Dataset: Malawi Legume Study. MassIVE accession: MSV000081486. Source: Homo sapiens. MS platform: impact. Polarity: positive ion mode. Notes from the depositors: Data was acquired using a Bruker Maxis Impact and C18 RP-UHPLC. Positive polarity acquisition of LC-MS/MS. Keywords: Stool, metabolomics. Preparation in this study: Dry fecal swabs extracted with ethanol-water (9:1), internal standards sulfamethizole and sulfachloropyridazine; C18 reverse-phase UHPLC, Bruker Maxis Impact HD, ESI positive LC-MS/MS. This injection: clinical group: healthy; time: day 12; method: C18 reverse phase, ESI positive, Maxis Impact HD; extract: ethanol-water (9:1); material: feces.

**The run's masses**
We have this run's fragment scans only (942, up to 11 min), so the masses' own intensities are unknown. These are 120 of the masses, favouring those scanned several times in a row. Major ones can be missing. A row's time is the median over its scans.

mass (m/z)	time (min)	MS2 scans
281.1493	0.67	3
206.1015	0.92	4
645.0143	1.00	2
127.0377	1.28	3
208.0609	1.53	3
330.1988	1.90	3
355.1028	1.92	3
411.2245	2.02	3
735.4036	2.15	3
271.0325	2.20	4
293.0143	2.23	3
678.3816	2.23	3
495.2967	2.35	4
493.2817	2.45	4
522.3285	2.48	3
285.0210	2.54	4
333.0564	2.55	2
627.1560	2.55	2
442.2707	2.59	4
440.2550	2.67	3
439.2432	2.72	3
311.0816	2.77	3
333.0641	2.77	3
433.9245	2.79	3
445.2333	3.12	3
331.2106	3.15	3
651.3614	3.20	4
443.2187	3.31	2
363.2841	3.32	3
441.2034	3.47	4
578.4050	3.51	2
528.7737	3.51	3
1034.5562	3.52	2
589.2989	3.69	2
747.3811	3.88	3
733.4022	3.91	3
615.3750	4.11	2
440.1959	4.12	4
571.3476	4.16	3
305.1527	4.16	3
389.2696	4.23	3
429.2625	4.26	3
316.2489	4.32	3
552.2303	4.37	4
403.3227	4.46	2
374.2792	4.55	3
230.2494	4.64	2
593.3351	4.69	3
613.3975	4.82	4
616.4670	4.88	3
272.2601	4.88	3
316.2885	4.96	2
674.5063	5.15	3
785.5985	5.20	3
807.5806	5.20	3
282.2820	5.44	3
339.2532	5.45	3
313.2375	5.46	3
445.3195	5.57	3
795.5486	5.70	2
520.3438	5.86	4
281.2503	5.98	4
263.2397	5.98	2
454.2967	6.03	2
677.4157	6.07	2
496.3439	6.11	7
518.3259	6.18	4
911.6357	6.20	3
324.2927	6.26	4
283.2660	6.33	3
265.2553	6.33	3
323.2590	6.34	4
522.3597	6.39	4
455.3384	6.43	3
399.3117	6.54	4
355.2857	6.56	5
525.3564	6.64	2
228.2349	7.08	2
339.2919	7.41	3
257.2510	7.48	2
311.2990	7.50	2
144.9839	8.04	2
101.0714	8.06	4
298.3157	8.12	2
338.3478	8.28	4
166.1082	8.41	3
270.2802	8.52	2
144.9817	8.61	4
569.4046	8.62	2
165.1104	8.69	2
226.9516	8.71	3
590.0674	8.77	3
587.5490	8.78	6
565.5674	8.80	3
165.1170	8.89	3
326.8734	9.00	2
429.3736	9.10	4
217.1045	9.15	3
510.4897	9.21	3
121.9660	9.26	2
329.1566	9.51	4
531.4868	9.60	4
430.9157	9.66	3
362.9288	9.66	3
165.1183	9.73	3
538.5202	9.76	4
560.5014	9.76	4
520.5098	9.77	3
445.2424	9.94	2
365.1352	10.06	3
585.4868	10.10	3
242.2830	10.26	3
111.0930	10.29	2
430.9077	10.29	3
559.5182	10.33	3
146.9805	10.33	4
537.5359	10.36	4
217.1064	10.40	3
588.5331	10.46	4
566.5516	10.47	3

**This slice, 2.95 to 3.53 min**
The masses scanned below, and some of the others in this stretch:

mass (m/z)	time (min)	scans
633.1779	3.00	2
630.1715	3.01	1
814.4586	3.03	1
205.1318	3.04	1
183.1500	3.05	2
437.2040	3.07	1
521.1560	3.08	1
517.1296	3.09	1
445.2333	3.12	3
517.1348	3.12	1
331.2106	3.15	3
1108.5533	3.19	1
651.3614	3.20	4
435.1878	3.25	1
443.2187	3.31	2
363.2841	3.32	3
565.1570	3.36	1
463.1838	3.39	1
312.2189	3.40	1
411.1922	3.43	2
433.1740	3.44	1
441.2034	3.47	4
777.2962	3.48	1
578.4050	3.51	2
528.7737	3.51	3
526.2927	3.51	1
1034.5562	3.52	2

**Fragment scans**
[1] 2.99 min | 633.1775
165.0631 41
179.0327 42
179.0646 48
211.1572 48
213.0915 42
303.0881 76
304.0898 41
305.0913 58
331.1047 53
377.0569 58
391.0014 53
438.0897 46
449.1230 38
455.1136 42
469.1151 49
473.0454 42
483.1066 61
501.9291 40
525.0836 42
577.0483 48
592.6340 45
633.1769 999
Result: Tentatively Hesperidin, COc1ccc(C2CC(=O)c3c(O)cc(OC4OC(COC5OC(C)C(O)C(O)C5O)C(O)C(O)C4O)cc3O2)cc1O or a related isomer (C28H34O15, [M+Na]+).
Peaks: 213.0915 C14H13O2+ | 303.0881 C16H15O6+ | 331.1047 C14H19O9+ | 633.1769 C28H34NaO15+ (precursor)
Possible structures for C28H34O15 [M+Na]+ (probability): Hesperidin, COc1ccc(C2CC(=O)c3c(O)cc(OC4OC(COC5OC(C)C(O)C(O)C5O)C(O)C(O)C4O)cc3O2)cc1O: 28% | something else: 72%

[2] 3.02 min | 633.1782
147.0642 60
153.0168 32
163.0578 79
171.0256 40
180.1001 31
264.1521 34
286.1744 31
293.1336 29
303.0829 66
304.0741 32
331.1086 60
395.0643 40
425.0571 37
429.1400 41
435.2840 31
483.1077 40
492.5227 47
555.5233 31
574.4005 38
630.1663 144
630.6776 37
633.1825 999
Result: The ion is C28H34NaO15+. This scan alone may not settle the call.
Peaks: 147.0642 C6H11O4+ | 171.0256 C5H8NaO5+ | 395.0643 C17H15O11+
Possible structures for C28H34O15 [M+Na]+ (probability): Hesperidin, COc1ccc(C2CC(=O)c3c(O)cc(OC4OC(COC5OC(C)C(O)C(O)C5O)C(O)C(O)C4O)cc3O2)cc1O: 9% | Neohesperidin, COc1ccc(C2CC(=O)c3c(O)cc(OC4OC(CO)C(O)C(O)C4OC4OC(C)C(O)C(O)C4O)cc3O2)cc1O: 3% | something else: 88%

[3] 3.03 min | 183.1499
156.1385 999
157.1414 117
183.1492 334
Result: Likely formula C10H18N2O ([M+H]+, ion C10H19N2O+). This scan alone may not settle the call.
Peaks: 156.1385 C9H18NO+ loss of HCN | 183.1492 C10H19N2O+ (precursor)

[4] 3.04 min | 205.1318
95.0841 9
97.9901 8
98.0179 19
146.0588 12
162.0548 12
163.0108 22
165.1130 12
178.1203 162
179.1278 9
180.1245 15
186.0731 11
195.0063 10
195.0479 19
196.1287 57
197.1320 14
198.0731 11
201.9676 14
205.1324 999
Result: Elutes with scan 3, and the two masses fit one molecule, C10H18N2O, as [M+H]+ there and [M+Na]+ here. So this ion is probably C10H18N2NaO+.
Peaks: 146.0588 C7H9NNaO+ loss of C3H9N | 178.1203 C9H17NNaO+ loss of HCN | 205.1324 C10H18N2NaO+ (precursor)

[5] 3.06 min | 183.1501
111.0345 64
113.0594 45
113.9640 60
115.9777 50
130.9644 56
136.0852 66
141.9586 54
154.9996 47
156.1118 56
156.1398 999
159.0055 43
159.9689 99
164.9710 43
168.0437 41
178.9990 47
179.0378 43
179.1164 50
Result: Likely formula C10H18N2O ([M+H]+, ion C10H19N2O+). This scan alone may not settle the call.
Peaks: 156.1398 C9H18NO+ loss of HCN

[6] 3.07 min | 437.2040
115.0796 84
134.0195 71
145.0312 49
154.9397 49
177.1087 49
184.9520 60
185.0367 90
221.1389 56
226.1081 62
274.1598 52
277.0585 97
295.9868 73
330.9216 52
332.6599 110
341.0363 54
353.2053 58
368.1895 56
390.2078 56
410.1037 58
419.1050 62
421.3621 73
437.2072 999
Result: Best ion formula, uncertain: C23H30N2NaO5+. This scan alone may not settle the call.

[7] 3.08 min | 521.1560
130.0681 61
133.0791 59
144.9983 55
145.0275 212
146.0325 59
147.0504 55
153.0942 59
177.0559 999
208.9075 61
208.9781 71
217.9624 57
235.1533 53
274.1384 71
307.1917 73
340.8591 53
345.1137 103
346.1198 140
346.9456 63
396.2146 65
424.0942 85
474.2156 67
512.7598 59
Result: Likely formula C24H28N2O9S ([M+H]+, ion C24H29N2O9S+). This scan alone may not settle the call.
Peaks: 130.0681 C6H12NS+ | 133.0791 C5H13N2S+ | 145.0275 C9H5O2+ | 177.0559 C10H9O3+

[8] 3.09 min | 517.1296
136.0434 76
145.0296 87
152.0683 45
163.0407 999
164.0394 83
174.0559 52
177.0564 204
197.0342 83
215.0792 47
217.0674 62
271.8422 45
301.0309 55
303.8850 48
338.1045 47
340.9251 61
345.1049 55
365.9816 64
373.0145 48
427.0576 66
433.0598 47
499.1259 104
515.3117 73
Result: Best ion formula, uncertain: C25H25O12+.
Peaks: 145.0296 C9H5O2+ | 163.0407 C9H7O3+ | 177.0564 C10H9O3+ | 217.0674 C16H9O+ | 301.0309 C15H9O7+ | 433.0598 C23H13O9+ | 499.1259 C25H23O11+ loss of H2O
Possible structures for C25H24O12 [M+H]+ (probability): Isochlorogenic acid A, O=C(C=Cc1ccc(O)c(O)c1)OC1CC(O)(C(=O)O)CC(OC(=O)C=Cc2ccc(O)c(O)c2)C1O: 11% | something else: 89%

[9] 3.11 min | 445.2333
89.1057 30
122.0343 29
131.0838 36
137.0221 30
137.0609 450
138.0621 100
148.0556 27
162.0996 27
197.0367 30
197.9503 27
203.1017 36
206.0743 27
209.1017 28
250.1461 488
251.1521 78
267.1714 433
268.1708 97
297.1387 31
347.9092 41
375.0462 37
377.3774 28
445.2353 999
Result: Likely formula C24H32N2O6 ([M+H]+, ion C24H33N2O6+).
Peaks: 89.1057 C4H13N2+ | 131.0838 C10H11+ | 137.0221 C7H5O3+ | 137.0609 C8H9O2+ | 203.1017 C8H15N2O4+ | 209.1017 C8H17O6+ | 268.1708 C18H22NO+ | 297.1387 C21H17N2+ | 445.2353 C24H33N2O6+ (precursor)
Possible structures for C24H32N2O6 [M+H]+ (probability): JBIR-94, COc1cc(CCC(=O)NCCCCNC(=O)CCc2ccc(O)c(OC)c2)ccc1O: 44% | something else: 56%

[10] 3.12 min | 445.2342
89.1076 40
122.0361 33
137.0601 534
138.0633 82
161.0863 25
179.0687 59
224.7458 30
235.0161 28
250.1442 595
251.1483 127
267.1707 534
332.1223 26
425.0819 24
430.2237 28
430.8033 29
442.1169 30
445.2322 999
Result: [M+H]+ of C24H32N2O6; best candidate, uncertain: JBIR-94, COc1cc(CCC(=O)NCCCCNC(=O)CCc2ccc(O)c(OC)c2)ccc1O. Likely class: Phenols.
Peaks: 89.1076 C4H13N2+ | 137.0601 C8H9O2+ | 179.0687 C10H11O3+ | 250.1442 C14H20NO3+ | 267.1707 C14H23N2O3+ | 445.2322 C24H33N2O6+ (precursor)
Possible structures for C24H32N2O6 [M+H]+ (probability): JBIR-94, COc1cc(CCC(=O)NCCCCNC(=O)CCc2ccc(O)c(OC)c2)ccc1O: 51% | something else: 49%

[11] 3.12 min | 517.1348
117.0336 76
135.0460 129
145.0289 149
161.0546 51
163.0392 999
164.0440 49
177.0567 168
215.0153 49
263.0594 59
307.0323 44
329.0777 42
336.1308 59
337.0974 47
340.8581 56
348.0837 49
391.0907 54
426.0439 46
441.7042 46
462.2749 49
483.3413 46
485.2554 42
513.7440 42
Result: Tentatively Isochlorogenic acid A, O=C(C=Cc1ccc(O)c(O)c1)OC1CC(O)(C(=O)O)CC(OC(=O)C=Cc2ccc(O)c(O)c2)C1O or a related isomer (C25H24O12, [M+H]+).
Peaks: 117.0336 C8H5O+ | 135.0460 C8H7O2+ | 145.0289 C9H5O2+ | 163.0392 C9H7O3+ | 177.0567 C10H9O3+ | 263.0594 C6H15O11+ | 307.0323 C10H11O11+ | 391.0907 C15H19O12+
Possible structures for C25H24O12 [M+H]+ (probability): Isochlorogenic acid A, O=C(C=Cc1ccc(O)c(O)c1)OC1CC(O)(C(=O)O)CC(OC(=O)C=Cc2ccc(O)c(O)c2)C1O: 7% | O=C(C=Cc1ccc(O)c(O)c1)OC1CC(O)(C(=O)O)CC(O)C1OC(=O)C=Cc1cc(O)cc(O)c1: 5% | O=C(C=Cc1ccc(O)c(O)c1)OC1CCC(OC(=O)C=Cc2ccc(O)c(O)c2)(C(=O)O)C(O)C1O: 4% | 3,4-di-O-caffeoylquinic acid, O=C(C=Cc1ccc(O)c(O)c1)OC1CC(O)(C(=O)O)CC(O)C1OC(=O)C=Cc1ccc(O)c(O)c1: 4% | O=C(C=Cc1cc(O)cc(O)c1)OC1CC(O)(C(=O)O)CC(OC(=O)C=Cc2ccc(O)c(O)c2)C1O: 3% | something else: 77%

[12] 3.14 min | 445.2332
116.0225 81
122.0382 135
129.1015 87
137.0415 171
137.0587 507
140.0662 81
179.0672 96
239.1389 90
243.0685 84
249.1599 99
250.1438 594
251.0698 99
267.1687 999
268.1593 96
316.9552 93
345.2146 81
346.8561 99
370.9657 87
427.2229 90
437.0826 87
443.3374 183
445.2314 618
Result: Tentatively JBIR-94, COc1cc(CCC(=O)NCCCCNC(=O)CCc2ccc(O)c(OC)c2)ccc1O or a related isomer (C24H32N2O6, [M+H]+).
Peaks: 129.1015 C6H13N2O+ | 137.0587 C8H9O2+ | 179.0672 C5H11N2O5+ | 239.1389 C12H19N2O3+ | 249.1599 C14H21N2O2+ | 250.1438 C14H20NO3+ | 267.1687 C14H23N2O3+ | 427.2229 C24H31N2O5+ loss of H2O | 445.2314 C24H33N2O6+ (precursor)
Possible structures for C24H32N2O6 [M+H]+ (probability): JBIR-94, COc1cc(CCC(=O)NCCCCNC(=O)CCc2ccc(O)c(OC)c2)ccc1O: 40% | something else: 60%

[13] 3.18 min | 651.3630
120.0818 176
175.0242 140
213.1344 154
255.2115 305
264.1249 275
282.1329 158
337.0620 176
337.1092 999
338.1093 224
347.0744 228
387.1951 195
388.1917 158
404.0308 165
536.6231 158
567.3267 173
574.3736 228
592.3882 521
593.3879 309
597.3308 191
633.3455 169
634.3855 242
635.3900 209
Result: Likely formula C32H50N4O10 ([M+H]+, ion C32H51N4O10+). This scan alone may not settle the call.
Peaks: 120.0818 C8H10N+ | 213.1344 C9H17N4O2+ | 255.2115 C19H27+ | 264.1249 C14H18NO4+ | 338.1093 C12H20NO10+ | 388.1917 C13H30N3O10+ | 567.3267 C29H47N2O9+ loss of C3H4N2O | 597.3308 C32H45N4O7+ loss of 3 H2O | 633.3455 C32H49N4O9+ loss of H2O
Possible structures for C32H50N4O10 [M+H]+ (probability): CC(C)CC(NC(=O)C(Cc1ccccc1)NCC(=O)C(O)C(O)C(O)CO)C(=O)NC(CC(C)C)C(=O)N1CCCC1C(=O)O (in silico): 14% | something else: 86%

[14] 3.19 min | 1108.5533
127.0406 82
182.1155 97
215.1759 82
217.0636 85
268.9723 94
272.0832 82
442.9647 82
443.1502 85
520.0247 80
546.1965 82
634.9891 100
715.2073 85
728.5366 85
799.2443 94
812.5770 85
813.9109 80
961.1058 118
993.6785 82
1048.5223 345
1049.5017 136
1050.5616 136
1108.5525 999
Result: Best ion formula, uncertain: C52H86NO24+. This scan alone may not settle the call.
Peaks: 127.0406 C6H7O3+ | 182.1155 C10H16NO2+ | 217.0636 C16H9O+ | 715.2073 C24H43O24+ | 728.5366 C40H74NO10+ | 799.2443 C32H47O23+ | 1048.5223 C50H82NO22+ loss of C2H4O2 | 1108.5525 C52H86NO24+ (precursor)

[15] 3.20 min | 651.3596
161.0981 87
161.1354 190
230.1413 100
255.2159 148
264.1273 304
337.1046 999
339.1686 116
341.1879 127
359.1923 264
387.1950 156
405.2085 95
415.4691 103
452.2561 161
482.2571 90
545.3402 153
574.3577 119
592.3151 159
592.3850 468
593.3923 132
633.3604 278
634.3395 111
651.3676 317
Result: Likely formula C32H50N4O10 ([M+H]+, ion C32H51N4O10+). This scan alone may not settle the call.
Peaks: 255.2159 C13H27N4O+ | 405.2085 C19H33O9+ | 592.3151 C31H46NO10+ loss of CH5N3 | 634.3395 C32H48N3O10+ loss of NH3 | 651.3676 C32H51N4O10+ (precursor)
Possible structures for C32H50N4O10 [M+H]+ (probability): CC(C)CC(NC(=O)C(Cc1ccccc1)NCC(=O)C(O)C(O)C(O)CO)C(=O)NC(CC(C)C)C(=O)N1CCCC1C(=O)O (in silico): 13% | something else: 87%

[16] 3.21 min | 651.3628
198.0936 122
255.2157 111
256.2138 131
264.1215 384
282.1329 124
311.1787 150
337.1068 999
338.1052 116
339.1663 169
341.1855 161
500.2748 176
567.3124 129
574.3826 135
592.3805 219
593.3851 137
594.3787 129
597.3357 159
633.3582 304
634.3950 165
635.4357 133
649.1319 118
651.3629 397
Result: Likely formula C32H50N4O10 ([M+H]+, ion C32H51N4O10+). This scan alone may not settle the call.
Peaks: 198.0936 C13H12NO+ | 255.2157 C13H27N4O+ | 500.2748 C27H38N3O6+ | 651.3629 C32H51N4O10+ (precursor)
Possible structures for C32H50N4O10 [M+H]+ (probability): CC(C)CC(NC(=O)C(Cc1ccccc1)NCC(=O)C(O)C(O)C(O)CO)C(=O)NC(CC(C)C)C(=O)N1CCCC1C(=O)O (in silico): 13% | something else: 87%

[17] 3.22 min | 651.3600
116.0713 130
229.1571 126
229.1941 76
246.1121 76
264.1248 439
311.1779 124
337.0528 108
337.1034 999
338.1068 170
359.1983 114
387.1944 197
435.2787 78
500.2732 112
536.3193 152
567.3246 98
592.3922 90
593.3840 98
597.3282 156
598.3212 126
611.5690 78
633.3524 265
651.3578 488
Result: Likely formula C32H50N4O10 ([M+H]+, ion C32H51N4O10+). This scan alone may not settle the call.
Peaks: 116.0713 C5H10NO2+ | 229.1941 C17H25+ | 246.1121 C14H16NO3+ | 264.1248 C14H18NO4+ | 500.2732 C27H38N3O6+ | 597.3282 C32H45N4O7+ loss of 3 H2O | 633.3524 C32H49N4O9+ loss of H2O | 651.3578 C32H51N4O10+ (precursor)
Possible structures for C32H50N4O10 [M+H]+ (probability): CC(C)CC(NC(=O)C(Cc1ccccc1)NCC(=O)C(O)C(O)C(O)CO)C(=O)NC(CC(C)C)C(=O)N1CCCC1C(=O)O (in silico): 13% | something else: 87%

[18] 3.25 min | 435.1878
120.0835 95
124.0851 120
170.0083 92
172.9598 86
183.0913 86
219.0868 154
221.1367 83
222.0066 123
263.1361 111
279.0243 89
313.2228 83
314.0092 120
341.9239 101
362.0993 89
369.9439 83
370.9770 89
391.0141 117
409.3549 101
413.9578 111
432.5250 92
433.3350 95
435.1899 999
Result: Likely formula C23H28N2O5 ([M+Na]+, ion C23H28N2NaO5+). This ion alone may not settle the call.
Peaks: 170.0083 C6H4NO5+ | 279.0243 C14H8NaO5+ | 362.0993 C19H17NNaO5+ loss of C4H11N | 435.1899 C23H28N2NaO5+ (precursor)

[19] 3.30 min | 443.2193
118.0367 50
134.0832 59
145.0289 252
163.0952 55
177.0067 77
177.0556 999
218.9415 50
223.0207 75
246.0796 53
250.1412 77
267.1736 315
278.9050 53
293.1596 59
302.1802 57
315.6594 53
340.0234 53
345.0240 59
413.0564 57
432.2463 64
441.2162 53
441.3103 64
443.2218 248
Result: The ion is C24H31N2O6+. This scan alone may not settle the call.
Peaks: 145.0289 C9H5O2+ | 163.0952 C7H15O4+ | 177.0556 C10H9O3+

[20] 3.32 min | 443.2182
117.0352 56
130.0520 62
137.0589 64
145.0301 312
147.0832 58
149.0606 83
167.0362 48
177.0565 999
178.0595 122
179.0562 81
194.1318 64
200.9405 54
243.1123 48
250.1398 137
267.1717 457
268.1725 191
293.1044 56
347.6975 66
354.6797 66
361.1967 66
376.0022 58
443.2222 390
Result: The ion is C24H31N2O6+. Likely class: Cinnamic acids and derivatives.
Peaks: 117.0352 C8H5O+ | 137.0589 C8H9O2+ | 145.0301 C9H5O2+ | 149.0606 C9H9O2+ | 177.0565 C10H9O3+ | 179.0562 C6H11O6+ | 243.1123 C14H15N2O2+ | 443.2222 C24H31N2O6+ (precursor)

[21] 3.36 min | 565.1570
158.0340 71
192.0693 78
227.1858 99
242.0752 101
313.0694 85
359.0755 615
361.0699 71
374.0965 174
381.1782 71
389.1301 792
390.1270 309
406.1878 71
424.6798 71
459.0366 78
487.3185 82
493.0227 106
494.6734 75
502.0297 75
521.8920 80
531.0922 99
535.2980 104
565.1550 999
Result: The ion is C26H29O14+.

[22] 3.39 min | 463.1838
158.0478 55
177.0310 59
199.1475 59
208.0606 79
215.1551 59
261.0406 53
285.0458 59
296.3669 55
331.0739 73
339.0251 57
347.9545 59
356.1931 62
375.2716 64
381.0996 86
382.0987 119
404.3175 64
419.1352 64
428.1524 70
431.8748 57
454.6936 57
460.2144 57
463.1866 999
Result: Best ion formula, uncertain: C24H28N2NaO6+. This scan alone may not settle the call.

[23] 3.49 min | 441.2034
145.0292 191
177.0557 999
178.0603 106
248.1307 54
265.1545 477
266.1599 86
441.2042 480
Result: Diferuloyl putrescine, COc1cc(C=CC(=O)NCCCCNC(=O)C=Cc2ccc(O)c(OC)c2)ccc1O; C24H28N2O6, [M+H]+. No standard was run. Likely class: Cinnamic acids and derivatives.
Peaks: 145.0292 C9H5O2+ | 177.0557 C10H9O3+ feruloyl acylium | 265.1545 C14H21N2O3+ | 441.2042 C24H29N2O6+ (precursor)
Possible structures for C24H28N2O6 [M+H]+ (probability): Diferuloyl putrescine, COc1cc(C=CC(=O)NCCCCNC(=O)C=Cc2ccc(O)c(OC)c2)ccc1O: 93% | something else: 7%

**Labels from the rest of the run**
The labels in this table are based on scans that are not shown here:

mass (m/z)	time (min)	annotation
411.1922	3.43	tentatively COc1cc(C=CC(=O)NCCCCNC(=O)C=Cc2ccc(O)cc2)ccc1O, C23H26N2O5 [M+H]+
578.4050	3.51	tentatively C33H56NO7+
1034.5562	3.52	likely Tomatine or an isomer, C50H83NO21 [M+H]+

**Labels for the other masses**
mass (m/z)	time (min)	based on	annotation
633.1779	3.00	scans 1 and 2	tentatively Hesperidin or an isomer, C28H34O15 [M+Na]+
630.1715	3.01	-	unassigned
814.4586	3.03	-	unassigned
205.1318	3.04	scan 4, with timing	probably [M+Na]+ of the molecule that gives 183.1500 (C10H18N2O)
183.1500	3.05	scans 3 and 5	probably C10H18N2O [M+H]+
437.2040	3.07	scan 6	tentatively C23H30N2NaO5+
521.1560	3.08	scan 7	probably C24H28N2O9S [M+H]+
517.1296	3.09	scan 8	tentatively C25H25O12+
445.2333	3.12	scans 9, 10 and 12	tentatively JBIR-94, C24H32N2O6 [M+H]+
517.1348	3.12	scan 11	tentatively Isochlorogenic acid A or an isomer, C25H24O12 [M+H]+
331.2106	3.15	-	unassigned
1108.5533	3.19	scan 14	tentatively C52H86NO24+
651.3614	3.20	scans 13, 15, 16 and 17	probably C32H50N4O10 [M+H]+
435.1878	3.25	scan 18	probably C23H28N2O5 [M+Na]+
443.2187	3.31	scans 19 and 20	probably C24H31N2O6+
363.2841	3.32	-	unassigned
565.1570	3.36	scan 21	probably C26H29O14+
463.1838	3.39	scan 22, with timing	probably [M+Na]+ of the molecule that gives 441.2034 (Diferuloyl putrescine)
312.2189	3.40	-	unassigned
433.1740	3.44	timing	probably [M+Na]+ of the molecule that gives 411.1922 (C23H26N2O5)
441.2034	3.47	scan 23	Diferuloyl putrescine, C24H28N2O6 [M+H]+
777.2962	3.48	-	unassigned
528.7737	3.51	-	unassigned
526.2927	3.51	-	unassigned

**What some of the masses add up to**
- At 3.05 min, 2 masses probably come from one molecule, C10H18N2O: 183.1500 [M+H]+ and 205.1318 [M+Na]+.
- At 3.43 min, 2 masses probably come from one molecule, tentatively COc1cc(C=CC(=O)NCCCCNC(=O)C=Cc2ccc(O)cc2)ccc1O (C23H26N2O5): 411.1922 [M+H]+ and 433.1740 [M+Na]+.
- At 3.47 min, 2 masses probably come from one molecule, Diferuloyl putrescine (C24H28N2O6): 441.2034 [M+H]+ and 463.1838 [M+Na]+.